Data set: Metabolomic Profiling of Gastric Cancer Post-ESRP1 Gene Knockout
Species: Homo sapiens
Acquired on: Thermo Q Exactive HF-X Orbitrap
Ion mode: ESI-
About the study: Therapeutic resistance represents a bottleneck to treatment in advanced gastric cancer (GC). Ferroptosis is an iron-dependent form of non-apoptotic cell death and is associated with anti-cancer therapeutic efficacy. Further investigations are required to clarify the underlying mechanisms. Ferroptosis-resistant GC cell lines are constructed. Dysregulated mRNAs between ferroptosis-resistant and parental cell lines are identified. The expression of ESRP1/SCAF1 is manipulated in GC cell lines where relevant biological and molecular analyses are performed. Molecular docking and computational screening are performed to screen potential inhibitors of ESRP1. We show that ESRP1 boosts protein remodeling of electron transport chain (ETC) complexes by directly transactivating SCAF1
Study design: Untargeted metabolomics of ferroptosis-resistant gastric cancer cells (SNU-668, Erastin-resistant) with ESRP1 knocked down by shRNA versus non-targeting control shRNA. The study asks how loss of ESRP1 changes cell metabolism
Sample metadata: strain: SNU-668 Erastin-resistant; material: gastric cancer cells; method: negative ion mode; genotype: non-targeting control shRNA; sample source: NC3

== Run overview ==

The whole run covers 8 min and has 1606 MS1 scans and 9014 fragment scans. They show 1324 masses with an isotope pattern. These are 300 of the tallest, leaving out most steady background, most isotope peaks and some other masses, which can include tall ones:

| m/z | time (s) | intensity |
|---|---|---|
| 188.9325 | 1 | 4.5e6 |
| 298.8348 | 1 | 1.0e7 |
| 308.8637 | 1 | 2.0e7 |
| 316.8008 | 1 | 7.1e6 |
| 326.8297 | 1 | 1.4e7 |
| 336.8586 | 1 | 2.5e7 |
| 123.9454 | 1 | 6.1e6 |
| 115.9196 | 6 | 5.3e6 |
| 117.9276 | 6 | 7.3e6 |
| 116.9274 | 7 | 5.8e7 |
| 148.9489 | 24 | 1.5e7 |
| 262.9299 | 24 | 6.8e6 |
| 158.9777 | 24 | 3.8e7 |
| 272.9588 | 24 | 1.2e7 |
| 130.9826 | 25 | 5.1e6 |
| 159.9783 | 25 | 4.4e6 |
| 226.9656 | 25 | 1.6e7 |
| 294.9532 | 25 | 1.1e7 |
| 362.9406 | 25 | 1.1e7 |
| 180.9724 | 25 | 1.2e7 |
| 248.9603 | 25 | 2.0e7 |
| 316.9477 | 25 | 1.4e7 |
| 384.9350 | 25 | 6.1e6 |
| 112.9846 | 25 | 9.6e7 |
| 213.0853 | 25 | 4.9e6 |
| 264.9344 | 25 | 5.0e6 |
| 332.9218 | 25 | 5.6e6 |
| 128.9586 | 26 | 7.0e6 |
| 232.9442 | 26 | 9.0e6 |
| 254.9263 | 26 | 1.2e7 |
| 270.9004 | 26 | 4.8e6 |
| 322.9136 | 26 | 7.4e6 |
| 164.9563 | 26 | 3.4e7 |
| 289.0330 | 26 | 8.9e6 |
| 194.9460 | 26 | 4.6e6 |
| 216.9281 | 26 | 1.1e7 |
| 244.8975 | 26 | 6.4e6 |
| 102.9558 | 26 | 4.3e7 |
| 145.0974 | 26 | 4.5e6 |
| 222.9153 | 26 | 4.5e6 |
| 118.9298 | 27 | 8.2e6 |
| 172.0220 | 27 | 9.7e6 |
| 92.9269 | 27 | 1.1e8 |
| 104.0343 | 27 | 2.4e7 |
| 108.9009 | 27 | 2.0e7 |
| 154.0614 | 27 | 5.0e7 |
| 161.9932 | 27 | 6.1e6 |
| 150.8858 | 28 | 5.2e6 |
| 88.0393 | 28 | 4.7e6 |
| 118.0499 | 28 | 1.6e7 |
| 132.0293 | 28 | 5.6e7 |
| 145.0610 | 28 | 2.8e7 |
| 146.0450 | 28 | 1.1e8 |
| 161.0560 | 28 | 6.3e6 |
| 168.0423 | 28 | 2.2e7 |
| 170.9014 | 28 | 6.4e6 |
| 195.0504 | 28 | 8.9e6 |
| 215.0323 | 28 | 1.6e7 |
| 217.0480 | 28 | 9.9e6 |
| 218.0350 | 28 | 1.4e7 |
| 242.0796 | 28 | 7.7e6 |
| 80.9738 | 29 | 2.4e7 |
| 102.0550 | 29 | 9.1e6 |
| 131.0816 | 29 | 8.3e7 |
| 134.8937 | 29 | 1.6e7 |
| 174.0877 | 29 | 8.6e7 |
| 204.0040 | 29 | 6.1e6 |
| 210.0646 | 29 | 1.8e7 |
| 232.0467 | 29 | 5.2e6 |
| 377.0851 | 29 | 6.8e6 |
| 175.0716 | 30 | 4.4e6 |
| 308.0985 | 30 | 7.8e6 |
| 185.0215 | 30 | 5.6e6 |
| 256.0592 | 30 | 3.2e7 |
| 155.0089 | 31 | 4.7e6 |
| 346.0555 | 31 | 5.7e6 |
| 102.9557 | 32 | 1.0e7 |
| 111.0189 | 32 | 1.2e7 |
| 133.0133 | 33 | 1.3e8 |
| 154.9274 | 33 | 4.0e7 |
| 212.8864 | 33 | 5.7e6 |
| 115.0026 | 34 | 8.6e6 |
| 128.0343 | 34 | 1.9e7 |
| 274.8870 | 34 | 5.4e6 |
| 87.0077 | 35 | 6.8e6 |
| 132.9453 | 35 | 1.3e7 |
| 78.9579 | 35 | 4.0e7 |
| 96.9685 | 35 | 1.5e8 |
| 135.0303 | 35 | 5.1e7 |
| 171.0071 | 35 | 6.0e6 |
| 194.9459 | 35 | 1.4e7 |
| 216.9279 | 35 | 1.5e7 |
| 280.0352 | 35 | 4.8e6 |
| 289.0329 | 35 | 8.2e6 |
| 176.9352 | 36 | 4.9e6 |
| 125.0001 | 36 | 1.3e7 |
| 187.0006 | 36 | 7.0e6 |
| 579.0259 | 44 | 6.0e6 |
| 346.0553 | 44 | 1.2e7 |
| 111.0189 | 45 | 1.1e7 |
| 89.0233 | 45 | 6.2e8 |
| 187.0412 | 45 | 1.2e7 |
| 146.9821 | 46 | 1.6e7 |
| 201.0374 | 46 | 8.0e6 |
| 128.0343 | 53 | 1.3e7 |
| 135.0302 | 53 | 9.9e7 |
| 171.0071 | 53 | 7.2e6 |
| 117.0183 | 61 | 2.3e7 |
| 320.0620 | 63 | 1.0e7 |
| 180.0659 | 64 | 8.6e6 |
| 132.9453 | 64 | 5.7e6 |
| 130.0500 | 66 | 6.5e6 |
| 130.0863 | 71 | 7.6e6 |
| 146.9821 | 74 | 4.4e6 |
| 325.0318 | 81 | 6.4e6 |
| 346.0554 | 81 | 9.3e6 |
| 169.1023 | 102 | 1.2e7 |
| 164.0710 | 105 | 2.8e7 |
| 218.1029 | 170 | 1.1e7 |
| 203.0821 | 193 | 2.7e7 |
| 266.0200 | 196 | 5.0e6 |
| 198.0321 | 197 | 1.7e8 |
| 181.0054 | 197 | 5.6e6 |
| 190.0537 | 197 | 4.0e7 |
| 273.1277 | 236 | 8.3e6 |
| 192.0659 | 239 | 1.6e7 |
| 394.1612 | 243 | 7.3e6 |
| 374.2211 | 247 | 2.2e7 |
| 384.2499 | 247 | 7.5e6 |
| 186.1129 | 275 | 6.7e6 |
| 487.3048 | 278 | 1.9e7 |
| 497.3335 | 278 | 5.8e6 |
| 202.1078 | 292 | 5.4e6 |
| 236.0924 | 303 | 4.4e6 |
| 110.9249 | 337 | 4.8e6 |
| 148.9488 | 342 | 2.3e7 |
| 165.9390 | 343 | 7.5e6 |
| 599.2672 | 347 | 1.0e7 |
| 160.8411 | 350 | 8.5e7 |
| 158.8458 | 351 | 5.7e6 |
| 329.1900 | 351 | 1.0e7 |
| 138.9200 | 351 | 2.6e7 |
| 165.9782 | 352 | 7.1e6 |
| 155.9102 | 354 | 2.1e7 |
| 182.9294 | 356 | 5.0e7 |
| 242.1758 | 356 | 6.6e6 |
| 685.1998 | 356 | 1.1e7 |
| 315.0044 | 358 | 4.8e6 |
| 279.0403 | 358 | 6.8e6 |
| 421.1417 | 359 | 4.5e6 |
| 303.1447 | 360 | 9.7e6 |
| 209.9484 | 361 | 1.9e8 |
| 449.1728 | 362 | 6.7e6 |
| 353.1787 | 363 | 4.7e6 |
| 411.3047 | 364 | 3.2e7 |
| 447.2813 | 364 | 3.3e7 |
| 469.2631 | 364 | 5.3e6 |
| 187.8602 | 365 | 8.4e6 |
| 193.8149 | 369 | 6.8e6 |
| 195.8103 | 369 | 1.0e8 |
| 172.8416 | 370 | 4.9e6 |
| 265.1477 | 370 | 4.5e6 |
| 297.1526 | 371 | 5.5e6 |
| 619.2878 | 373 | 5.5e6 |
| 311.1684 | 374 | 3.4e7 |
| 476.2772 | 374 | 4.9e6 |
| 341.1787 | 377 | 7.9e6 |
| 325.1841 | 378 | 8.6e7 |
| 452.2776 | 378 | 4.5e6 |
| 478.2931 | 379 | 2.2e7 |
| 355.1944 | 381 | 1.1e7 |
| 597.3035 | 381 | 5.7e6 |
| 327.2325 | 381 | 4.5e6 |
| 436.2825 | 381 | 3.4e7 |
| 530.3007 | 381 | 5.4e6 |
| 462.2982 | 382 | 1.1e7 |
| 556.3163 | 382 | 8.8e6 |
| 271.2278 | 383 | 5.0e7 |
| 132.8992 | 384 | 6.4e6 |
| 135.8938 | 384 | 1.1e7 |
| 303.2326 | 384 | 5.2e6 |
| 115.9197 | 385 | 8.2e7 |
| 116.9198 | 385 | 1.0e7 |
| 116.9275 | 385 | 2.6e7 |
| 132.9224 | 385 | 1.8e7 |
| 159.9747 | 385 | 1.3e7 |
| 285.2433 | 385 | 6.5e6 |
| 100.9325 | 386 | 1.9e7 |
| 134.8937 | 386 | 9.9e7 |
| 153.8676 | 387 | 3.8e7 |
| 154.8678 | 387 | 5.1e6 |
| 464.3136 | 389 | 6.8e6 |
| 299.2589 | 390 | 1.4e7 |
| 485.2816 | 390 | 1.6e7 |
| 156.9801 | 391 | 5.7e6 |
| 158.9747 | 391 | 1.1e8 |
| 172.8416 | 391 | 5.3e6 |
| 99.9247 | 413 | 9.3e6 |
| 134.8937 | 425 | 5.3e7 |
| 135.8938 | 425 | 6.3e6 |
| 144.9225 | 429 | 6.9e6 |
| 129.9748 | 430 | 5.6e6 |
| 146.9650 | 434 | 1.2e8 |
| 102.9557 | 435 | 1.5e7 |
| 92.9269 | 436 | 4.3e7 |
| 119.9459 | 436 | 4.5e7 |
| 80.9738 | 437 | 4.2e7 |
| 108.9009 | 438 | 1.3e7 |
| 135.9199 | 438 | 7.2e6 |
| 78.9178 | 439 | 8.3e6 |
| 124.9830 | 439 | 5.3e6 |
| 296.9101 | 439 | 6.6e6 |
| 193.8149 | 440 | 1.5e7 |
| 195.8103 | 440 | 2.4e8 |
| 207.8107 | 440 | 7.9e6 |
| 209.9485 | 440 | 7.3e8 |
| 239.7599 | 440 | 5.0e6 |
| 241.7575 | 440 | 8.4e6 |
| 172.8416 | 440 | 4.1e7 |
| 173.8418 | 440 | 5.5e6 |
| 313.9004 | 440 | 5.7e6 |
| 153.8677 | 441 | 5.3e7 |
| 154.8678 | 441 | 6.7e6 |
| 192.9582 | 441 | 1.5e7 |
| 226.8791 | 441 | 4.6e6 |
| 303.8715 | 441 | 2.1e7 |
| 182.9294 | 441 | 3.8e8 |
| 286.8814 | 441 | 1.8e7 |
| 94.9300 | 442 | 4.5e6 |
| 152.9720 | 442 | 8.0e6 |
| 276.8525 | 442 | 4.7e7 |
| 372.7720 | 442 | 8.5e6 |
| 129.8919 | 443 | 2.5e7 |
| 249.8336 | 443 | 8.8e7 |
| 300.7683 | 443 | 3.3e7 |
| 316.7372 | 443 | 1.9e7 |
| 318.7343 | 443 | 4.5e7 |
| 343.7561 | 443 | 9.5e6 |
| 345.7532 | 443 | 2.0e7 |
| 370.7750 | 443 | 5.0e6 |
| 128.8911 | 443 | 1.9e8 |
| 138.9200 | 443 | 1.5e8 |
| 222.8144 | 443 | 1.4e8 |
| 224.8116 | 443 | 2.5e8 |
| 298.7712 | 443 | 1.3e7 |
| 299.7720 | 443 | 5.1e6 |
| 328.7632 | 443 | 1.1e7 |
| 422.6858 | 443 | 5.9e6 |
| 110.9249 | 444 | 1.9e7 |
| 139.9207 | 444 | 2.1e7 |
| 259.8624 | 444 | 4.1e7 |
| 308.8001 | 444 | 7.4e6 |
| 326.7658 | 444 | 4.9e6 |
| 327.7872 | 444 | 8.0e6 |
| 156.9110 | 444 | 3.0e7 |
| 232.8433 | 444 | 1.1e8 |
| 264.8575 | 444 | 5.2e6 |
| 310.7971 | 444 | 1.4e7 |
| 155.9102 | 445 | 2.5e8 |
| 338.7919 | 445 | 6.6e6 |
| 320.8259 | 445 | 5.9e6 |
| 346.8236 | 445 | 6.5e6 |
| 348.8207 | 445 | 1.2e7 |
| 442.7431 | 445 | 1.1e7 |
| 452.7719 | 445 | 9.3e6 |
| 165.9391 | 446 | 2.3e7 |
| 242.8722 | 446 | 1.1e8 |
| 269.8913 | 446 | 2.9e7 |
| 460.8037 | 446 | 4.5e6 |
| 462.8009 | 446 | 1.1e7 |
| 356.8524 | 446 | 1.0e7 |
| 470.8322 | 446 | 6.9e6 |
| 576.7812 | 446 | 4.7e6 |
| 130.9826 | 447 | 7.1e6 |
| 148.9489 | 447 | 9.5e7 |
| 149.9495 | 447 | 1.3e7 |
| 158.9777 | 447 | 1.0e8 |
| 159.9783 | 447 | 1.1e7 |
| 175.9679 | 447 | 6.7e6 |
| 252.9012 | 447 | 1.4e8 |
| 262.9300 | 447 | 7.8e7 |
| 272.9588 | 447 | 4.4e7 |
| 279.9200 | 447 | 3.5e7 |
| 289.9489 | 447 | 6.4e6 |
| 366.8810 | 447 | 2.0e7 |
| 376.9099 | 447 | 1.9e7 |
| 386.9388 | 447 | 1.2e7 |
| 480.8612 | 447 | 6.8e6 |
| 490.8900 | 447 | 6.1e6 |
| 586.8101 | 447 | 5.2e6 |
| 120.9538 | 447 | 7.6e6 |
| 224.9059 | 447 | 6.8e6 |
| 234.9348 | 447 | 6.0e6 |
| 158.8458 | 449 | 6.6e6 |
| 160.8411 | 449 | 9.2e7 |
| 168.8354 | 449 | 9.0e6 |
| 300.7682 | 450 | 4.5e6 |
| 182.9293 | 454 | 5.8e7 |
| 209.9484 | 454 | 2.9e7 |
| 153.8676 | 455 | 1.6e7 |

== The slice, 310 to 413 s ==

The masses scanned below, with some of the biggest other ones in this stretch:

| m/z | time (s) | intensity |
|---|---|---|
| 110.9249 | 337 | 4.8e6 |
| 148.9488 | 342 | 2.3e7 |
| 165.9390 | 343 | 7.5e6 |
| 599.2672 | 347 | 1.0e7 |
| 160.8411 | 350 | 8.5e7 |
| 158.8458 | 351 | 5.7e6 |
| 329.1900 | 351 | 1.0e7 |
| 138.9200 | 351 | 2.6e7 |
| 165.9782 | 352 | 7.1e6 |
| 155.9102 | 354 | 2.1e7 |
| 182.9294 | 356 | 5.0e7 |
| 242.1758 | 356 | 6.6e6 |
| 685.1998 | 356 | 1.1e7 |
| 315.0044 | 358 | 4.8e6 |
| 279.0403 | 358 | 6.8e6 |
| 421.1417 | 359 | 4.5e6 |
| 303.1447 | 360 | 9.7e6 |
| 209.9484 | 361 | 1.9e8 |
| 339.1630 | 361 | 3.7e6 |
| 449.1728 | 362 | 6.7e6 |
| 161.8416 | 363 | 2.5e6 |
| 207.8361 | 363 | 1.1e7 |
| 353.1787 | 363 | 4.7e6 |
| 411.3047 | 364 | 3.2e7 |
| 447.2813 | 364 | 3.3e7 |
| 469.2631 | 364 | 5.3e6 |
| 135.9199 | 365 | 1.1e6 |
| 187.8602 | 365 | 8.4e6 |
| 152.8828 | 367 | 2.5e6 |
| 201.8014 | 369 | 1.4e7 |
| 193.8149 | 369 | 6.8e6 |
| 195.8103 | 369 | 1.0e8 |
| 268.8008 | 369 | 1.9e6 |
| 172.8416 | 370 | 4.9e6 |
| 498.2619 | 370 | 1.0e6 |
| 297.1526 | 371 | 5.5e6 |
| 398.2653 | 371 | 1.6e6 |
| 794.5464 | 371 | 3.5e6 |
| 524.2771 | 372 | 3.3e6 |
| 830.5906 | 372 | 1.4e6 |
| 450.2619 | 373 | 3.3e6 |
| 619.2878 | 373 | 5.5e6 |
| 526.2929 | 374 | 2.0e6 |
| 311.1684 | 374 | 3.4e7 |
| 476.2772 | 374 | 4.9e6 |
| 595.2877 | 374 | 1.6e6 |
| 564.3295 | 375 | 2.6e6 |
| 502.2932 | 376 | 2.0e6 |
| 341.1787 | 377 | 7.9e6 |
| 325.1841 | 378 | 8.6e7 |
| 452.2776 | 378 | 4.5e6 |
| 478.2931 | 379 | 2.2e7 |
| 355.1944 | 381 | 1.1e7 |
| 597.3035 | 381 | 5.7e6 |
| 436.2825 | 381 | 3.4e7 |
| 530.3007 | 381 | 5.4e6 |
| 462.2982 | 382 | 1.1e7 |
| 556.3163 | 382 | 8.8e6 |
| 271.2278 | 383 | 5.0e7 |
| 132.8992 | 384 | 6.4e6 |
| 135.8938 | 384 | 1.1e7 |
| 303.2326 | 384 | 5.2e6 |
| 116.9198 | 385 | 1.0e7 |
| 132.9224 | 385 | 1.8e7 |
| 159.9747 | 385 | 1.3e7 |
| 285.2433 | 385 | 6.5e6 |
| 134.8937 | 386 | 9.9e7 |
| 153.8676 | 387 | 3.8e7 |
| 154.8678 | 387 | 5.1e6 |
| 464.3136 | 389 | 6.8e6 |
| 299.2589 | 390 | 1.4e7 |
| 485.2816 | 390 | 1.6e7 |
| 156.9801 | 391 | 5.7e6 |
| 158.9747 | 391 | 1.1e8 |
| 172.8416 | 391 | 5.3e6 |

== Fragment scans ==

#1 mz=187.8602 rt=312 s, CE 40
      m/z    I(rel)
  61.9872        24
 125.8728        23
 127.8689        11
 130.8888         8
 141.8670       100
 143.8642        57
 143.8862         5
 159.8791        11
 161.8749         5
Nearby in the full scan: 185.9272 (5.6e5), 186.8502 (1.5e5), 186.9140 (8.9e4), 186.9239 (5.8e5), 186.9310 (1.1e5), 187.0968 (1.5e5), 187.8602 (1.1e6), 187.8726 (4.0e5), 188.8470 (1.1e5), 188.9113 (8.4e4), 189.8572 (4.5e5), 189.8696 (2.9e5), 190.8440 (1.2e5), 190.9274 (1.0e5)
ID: Reads as inorganic or metal-containing ion. (p = 0.80)

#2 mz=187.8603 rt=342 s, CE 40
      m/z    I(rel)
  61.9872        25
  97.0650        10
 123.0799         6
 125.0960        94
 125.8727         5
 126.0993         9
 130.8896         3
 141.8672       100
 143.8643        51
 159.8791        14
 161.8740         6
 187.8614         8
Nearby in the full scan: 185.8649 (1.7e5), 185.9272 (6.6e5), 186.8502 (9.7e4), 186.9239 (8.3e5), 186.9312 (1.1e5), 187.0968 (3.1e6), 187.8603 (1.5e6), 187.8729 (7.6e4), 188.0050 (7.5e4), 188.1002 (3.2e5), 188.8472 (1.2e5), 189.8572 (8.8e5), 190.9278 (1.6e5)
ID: Reads as inorganic or metal-containing ion. (p = 0.80) The spectrum may be mixed.

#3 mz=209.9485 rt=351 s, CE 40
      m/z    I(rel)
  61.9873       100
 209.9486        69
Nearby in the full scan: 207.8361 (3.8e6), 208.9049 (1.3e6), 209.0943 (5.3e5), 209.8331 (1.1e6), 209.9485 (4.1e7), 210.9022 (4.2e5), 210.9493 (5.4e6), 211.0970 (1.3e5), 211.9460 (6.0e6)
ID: Reads as inorganic or metal-containing ion. This scan alone may not settle the call. (p = 0.78)

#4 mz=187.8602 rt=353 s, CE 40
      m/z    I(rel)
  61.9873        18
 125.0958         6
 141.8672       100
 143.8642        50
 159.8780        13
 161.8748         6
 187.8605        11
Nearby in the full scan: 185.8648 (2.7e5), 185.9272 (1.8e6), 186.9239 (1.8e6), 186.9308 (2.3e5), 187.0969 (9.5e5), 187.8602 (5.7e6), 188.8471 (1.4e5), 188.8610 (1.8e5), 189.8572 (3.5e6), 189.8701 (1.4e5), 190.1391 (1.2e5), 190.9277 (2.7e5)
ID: Reads as inorganic or metal-containing ion. (p = 0.80)

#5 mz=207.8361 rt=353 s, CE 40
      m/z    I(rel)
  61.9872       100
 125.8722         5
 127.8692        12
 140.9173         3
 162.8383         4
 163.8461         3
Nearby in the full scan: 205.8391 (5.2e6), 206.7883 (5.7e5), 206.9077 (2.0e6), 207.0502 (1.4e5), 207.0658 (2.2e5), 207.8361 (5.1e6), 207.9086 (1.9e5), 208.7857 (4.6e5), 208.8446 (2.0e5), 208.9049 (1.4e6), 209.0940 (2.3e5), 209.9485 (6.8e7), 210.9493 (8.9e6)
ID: Reads as inorganic or metal-containing ion. (p = 0.80)

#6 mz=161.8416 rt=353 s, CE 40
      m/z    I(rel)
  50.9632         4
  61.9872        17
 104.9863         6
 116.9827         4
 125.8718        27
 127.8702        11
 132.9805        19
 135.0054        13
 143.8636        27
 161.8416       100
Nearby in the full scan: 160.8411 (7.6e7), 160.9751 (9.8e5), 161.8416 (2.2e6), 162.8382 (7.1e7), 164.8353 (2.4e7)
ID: Reads as inorganic or metal-containing ion. (p = 0.80)

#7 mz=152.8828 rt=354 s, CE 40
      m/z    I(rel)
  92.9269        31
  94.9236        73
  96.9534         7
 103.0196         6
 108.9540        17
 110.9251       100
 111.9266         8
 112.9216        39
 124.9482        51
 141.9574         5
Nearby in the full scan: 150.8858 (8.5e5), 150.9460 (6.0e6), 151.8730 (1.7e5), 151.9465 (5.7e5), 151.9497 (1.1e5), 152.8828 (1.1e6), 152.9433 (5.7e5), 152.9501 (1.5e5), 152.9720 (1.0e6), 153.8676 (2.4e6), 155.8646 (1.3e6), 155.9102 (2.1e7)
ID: Reads as inorganic or metal-containing ion. (p = 0.80) The spectrum may be mixed.

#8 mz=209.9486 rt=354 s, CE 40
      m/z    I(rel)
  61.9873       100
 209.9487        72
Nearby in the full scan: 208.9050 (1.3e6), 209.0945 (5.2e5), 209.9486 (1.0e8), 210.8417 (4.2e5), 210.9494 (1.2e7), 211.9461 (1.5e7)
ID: Reads as inorganic or metal-containing ion. This scan alone may not settle the call. (p = 0.78)

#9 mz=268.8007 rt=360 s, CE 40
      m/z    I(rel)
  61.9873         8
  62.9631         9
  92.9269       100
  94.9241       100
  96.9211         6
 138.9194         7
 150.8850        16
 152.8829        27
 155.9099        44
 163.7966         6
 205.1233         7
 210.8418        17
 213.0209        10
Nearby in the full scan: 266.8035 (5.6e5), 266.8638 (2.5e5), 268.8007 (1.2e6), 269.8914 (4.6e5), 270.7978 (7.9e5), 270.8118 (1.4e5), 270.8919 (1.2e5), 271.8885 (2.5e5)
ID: Reads as inorganic or metal-containing ion. (p = 0.80)

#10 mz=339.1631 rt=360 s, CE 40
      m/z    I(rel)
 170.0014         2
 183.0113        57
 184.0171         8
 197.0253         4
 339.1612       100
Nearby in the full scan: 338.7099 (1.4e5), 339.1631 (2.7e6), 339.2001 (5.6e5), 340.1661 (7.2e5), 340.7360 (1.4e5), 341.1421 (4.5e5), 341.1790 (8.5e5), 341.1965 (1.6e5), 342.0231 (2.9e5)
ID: Ion C18H27O4S-, likely [M-H]- of C18H28O4S; structure open. (p = 0.92).
Peaks: 339.1612 precursor | 183.0113 C8H7O3S-

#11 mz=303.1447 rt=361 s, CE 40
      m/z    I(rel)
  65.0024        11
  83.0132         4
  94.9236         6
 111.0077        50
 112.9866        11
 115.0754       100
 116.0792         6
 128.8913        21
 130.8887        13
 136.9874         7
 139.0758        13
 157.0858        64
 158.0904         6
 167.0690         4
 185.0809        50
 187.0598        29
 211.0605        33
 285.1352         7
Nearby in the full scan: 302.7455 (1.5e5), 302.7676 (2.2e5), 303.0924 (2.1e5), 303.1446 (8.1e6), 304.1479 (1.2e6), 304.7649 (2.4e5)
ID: Ion C14H23O7-, likely [M-H]- of C14H24O7; structure open. (p = 1.00).
Peaks: 187.0598 C8H11O5- | 185.0809 C9H13O4- | 157.0858 C8H13O3- | 139.0758 C8H11O2- | 115.0754 C6H11O2- | 112.9866 C4HO4- | 111.0077 C5H3O3- | 83.0132 C4H3O2- | 65.0024 C4HO-
Candidates for C14H24O7 [M-H]-, with the chance of each: 0.38 1,3-Dibutyl citrate, CCCCOC(=O)CC(O)(CC(=O)OCCCC)C(=O)O | 0.16 CC(C)COC(=O)CC(O)(CC(=O)OCC(C)C)C(=O)O | 0.08 5-butoxy-3-butoxycarbonyl-3-hydroxy-5-oxopentanoic acid, CCCCOC(=O)CC(O)(CC(=O)O)C(=O)OCCCC | 0.04 CC(C)(C)OC(=O)CC(O)(CC(=O)OC(C)(C)C)C(=O)O | 0.04 CCC(C)OC(=O)CC(O)(CC(=O)OC(C)CC)C(=O)O | 0.30 none of these

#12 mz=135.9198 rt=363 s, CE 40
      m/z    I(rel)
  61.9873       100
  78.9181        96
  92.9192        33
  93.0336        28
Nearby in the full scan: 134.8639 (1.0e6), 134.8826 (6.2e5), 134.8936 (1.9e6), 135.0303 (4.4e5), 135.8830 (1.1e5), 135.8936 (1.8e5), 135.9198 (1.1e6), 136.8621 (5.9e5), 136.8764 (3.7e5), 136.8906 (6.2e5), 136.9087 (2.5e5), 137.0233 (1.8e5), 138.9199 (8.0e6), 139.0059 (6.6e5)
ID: Reads as inorganic or metal-containing ion. (p = 0.80)

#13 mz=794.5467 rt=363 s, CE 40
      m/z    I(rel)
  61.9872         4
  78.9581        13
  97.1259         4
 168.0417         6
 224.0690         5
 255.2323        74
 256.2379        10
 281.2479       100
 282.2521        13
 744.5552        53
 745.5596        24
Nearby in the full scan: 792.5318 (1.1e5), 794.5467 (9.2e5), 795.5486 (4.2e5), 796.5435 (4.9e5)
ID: Ion formula probably C42H82ClNO8P-.

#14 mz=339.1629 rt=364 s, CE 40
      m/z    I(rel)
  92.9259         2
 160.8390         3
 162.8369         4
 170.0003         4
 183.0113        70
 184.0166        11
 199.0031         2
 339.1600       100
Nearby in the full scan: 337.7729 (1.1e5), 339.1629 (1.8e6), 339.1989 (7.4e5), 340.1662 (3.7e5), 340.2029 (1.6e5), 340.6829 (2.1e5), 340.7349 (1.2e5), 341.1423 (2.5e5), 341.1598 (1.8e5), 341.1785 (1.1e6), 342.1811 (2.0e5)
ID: Ion C18H27O4S-, likely [M-H]- of C18H28O4S; structure open. (p = 0.93).
Peaks: 339.1600 precursor | 183.0113 C8H7O3S-

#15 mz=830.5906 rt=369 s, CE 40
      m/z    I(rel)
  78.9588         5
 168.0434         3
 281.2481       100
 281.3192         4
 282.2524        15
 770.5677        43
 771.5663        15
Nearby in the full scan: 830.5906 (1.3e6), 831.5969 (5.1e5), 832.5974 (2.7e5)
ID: The fragments point to phosphatidylcholine: PC 18:1_18:1, C44H84NO8P, [M+HCOO]-.
Peaks: 770.5677 C43H81NO8P- loss of C2H4O2 | 281.3192 C20H41- | 78.9588 O3P-

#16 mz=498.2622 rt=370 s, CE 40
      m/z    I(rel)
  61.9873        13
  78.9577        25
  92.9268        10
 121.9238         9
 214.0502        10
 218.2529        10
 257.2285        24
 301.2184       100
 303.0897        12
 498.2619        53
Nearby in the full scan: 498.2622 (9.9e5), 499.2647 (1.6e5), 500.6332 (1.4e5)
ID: The ion is C25H41NO7P-. This scan alone may not settle the call.

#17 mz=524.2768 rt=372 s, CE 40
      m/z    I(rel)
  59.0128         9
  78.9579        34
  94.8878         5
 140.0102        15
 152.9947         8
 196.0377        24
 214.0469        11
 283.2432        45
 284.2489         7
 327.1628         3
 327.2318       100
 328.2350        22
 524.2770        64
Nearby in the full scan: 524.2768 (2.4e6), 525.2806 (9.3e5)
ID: [M-H]- of LPE 22:6, C27H44NO7P (rule-based lipid annotation). The chain is known only by its carbons and double bonds.
Peaks: 524.2770 precursor | 327.2318 C22H31O2- | 214.0469 C5H13NO6P- | 152.9947 C3H6O5P- | 140.0102 C2H7NO4P- | 78.9579 O3P- | 59.0128 C2H3O2-

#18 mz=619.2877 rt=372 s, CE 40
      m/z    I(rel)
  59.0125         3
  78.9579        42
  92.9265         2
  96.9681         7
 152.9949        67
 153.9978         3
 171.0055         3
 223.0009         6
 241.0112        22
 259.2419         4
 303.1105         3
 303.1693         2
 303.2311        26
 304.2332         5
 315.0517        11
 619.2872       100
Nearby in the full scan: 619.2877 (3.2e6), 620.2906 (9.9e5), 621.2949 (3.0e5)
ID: Fragments are those of a lysophosphatidylinositol. Mass fits LPI 20:4, C29H49O12P, as [M-H]-.
Peaks: 619.2872 precursor | 303.2311 C20H31O2- | 259.2419 C19H31- | 241.0112 C6H10O8P- | 152.9949 C3H6O5P- | 96.9681 H2O4P- | 78.9579 O3P- | 59.0125 C2H3O2-

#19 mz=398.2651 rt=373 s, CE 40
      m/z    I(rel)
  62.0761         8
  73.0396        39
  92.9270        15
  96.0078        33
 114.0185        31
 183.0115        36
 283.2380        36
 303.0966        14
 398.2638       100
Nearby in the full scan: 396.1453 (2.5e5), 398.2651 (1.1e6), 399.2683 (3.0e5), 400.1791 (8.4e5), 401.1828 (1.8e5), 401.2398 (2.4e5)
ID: The ion is C20H36N3O5-. (p = 0.99).
Peaks: 398.2638 precursor | 283.2380 C16H31N2O2- | 114.0185 C4H4NO3- | 96.0078 C4H2NO2- | 73.0396 C2H5N2O-

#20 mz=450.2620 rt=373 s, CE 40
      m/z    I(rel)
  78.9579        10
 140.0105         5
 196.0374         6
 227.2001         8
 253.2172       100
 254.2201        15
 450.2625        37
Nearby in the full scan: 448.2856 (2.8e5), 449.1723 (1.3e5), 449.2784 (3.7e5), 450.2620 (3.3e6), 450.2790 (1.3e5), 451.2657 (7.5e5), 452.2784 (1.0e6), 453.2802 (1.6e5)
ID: [M-H]- of LPE 16:1, C21H42NO7P (rule-based lipid annotation).
Peaks: 450.2625 precursor | 227.2001 C14H27O2- | 196.0374 C5H11NO5P- | 140.0105 C2H7NO4P- | 78.9579 O3P-

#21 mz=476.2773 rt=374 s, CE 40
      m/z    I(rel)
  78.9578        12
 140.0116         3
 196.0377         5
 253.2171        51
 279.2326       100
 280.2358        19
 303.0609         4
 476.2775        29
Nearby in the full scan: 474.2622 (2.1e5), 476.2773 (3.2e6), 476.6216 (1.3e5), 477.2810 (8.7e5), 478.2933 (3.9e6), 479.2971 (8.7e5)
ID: Lipid: LPE 18:2 (C23H44NO7P, [M-H]-).
Peaks: 476.2775 precursor | 196.0377 C5H11NO5P- | 78.9578 O3P-

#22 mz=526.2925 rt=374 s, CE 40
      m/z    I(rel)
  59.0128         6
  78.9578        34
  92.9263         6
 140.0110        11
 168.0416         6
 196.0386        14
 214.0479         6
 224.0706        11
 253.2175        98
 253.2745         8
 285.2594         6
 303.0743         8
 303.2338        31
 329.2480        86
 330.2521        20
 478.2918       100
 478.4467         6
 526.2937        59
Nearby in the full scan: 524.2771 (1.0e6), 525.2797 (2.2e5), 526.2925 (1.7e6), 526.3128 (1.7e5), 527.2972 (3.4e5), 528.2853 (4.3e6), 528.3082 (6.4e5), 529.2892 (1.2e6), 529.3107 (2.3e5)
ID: Lipid: LPE 22:5 (C27H46NO7P, [M-H]-).
Peaks: 526.2937 precursor | 224.0706 C14H10NO2- | 214.0479 C5H13NO6P- | 168.0416 C4H11NO4P- | 140.0110 C2H7NO4P- | 78.9578 O3P- | 59.0128 C2H3O2-

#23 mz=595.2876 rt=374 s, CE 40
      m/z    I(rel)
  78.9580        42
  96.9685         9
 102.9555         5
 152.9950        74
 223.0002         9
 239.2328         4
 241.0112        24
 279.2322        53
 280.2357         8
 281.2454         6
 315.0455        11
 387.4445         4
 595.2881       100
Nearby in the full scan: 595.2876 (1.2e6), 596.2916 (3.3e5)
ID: [M-H]- of LPI 18:2, C27H49O12P (rule-based lipid annotation).
Peaks: 595.2881 precursor | 315.0455 C9H16O10P- | 279.2322 C18H31O2- | 223.0002 C6H8O7P- | 152.9950 C3H6O5P- | 96.9685 H2O4P- | 78.9580 O3P-

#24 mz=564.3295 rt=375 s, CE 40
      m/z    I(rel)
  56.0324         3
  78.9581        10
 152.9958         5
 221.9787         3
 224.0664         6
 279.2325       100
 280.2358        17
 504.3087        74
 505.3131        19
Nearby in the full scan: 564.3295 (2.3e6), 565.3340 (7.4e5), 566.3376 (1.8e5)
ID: Level 3: LPC 18:2 | C26H50NO7P | [M+HCOO]-.
Peaks: 78.9581 O3P-

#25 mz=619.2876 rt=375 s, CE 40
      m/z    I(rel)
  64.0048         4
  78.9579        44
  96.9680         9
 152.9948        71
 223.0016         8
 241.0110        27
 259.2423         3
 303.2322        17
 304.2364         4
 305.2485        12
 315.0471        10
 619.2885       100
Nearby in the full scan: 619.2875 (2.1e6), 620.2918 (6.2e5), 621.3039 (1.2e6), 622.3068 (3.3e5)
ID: Level 3: LPI 20:4 | C29H49O12P | [M-H]-.
Peaks: 619.2885 precursor | 315.0471 C9H16O10P- | 259.2423 C19H31- | 241.0110 C6H10O8P- | 152.9948 C3H6O5P- | 96.9680 H2O4P- | 78.9579 O3P-

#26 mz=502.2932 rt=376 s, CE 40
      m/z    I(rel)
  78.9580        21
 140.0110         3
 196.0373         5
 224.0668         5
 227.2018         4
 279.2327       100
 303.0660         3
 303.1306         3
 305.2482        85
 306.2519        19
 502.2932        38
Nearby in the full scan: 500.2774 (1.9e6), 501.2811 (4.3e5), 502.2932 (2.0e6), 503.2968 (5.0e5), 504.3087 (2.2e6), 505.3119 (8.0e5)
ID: Level 3: LPE 20:3 | C25H46NO7P | [M-H]-.
Peaks: 502.2932 precursor | 224.0668 C7H15NO5P- | 196.0373 C5H11NO5P- | 78.9580 O3P-

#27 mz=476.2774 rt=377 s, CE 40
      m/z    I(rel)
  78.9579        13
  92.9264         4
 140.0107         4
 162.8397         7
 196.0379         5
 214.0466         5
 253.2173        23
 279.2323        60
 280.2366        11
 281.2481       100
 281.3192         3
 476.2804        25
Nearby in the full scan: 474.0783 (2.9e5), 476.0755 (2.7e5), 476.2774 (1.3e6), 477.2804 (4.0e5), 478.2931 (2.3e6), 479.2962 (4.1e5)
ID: Lipid: LPE 18:2 (C23H44NO7P, [M-H]-). The chain is known only by its carbons and double bonds.
Peaks: 476.2804 precursor | 214.0466 C5H13NO6P- | 140.0107 C2H7NO4P- | 78.9579 O3P-

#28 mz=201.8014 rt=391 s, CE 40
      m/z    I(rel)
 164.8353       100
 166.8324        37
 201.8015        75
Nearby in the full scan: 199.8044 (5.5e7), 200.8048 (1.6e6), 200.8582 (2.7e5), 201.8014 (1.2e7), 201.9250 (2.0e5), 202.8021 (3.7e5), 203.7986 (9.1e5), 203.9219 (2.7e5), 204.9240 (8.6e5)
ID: Reads as inorganic or metal-containing ion. (p = 0.80)

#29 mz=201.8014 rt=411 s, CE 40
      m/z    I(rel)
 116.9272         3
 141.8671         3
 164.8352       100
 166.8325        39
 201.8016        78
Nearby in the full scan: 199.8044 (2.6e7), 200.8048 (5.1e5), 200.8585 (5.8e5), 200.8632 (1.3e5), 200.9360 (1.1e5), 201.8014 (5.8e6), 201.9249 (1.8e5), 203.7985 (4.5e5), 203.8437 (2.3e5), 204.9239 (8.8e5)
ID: Reads as inorganic or metal-containing ion. (p = 0.80)

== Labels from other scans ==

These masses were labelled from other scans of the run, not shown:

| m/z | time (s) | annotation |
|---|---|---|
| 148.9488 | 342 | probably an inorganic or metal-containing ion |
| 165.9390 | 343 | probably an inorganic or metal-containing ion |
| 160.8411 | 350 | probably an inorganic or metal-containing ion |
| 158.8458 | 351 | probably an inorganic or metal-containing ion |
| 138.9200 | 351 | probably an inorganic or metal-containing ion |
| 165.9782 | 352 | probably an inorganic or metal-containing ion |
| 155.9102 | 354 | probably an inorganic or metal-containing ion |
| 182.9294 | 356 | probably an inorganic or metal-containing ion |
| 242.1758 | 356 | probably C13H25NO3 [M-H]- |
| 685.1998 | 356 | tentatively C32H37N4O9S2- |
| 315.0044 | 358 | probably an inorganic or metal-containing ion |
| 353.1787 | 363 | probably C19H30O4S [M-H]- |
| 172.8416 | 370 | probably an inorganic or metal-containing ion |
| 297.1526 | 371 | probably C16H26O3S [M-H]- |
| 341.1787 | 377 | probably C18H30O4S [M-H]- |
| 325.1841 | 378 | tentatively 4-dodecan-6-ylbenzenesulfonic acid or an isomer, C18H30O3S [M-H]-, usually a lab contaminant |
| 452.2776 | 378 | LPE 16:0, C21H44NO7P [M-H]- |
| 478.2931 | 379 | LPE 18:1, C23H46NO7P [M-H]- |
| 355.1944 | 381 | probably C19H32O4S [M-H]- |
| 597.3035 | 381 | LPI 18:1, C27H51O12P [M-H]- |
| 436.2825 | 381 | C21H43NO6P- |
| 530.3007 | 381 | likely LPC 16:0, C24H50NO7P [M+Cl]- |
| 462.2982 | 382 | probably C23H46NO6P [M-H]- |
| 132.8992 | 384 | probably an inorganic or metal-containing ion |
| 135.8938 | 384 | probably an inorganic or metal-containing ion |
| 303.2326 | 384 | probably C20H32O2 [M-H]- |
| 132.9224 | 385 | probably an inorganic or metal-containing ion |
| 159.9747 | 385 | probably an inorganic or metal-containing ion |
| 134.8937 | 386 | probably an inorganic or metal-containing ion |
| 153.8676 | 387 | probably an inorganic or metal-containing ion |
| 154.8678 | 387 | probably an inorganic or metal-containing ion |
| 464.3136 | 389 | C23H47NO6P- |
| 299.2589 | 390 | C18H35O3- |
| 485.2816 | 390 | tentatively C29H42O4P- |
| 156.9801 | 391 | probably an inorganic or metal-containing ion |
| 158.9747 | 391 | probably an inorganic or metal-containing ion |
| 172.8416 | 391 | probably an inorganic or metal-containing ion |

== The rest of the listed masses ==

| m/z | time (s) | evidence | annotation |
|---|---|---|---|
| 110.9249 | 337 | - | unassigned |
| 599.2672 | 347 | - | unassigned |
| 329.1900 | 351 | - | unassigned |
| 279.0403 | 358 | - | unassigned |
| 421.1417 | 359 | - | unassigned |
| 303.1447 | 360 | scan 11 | probably C14H24O7 [M-H]- |
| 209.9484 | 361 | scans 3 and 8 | probably an inorganic or metal-containing ion |
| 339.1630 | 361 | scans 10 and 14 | probably C18H28O4S [M-H]- |
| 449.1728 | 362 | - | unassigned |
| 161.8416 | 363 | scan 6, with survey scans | probably an isotope peak of 160.8411 |
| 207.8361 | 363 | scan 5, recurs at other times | probably an inorganic or metal-containing ion (perhaps background, or a peak's tail) |
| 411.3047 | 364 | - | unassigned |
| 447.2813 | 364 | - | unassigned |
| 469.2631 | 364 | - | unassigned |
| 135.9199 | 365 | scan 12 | probably an inorganic or metal-containing ion |
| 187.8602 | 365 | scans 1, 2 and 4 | probably an inorganic or metal-containing ion |
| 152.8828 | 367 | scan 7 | probably an inorganic or metal-containing ion |
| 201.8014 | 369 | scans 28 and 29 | probably an inorganic or metal-containing ion |
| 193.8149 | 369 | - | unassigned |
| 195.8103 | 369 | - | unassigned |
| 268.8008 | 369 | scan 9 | probably an inorganic or metal-containing ion |
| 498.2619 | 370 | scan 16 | probably C25H41NO7P- |
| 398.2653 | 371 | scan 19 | C20H36N3O5- |
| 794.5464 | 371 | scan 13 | tentatively C42H82ClNO8P- |
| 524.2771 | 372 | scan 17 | LPE 22:6, C27H44NO7P [M-H]- |
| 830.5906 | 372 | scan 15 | PC 18:1_18:1, C44H84NO8P [M+HCOO]- |
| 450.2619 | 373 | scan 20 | LPE 16:1, C21H42NO7P [M-H]- |
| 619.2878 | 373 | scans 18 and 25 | LPI 20:4, C29H49O12P [M-H]- |
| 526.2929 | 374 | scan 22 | LPE 22:5, C27H46NO7P [M-H]- |
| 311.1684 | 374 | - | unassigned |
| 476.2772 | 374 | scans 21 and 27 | LPE 18:2, C23H44NO7P [M-H]- |
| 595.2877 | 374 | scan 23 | LPI 18:2, C27H49O12P [M-H]- |
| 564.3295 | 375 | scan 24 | LPC 18:2, C26H50NO7P [M+HCOO]- |
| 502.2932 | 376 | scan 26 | LPE 20:3, C25H46NO7P [M-H]- |
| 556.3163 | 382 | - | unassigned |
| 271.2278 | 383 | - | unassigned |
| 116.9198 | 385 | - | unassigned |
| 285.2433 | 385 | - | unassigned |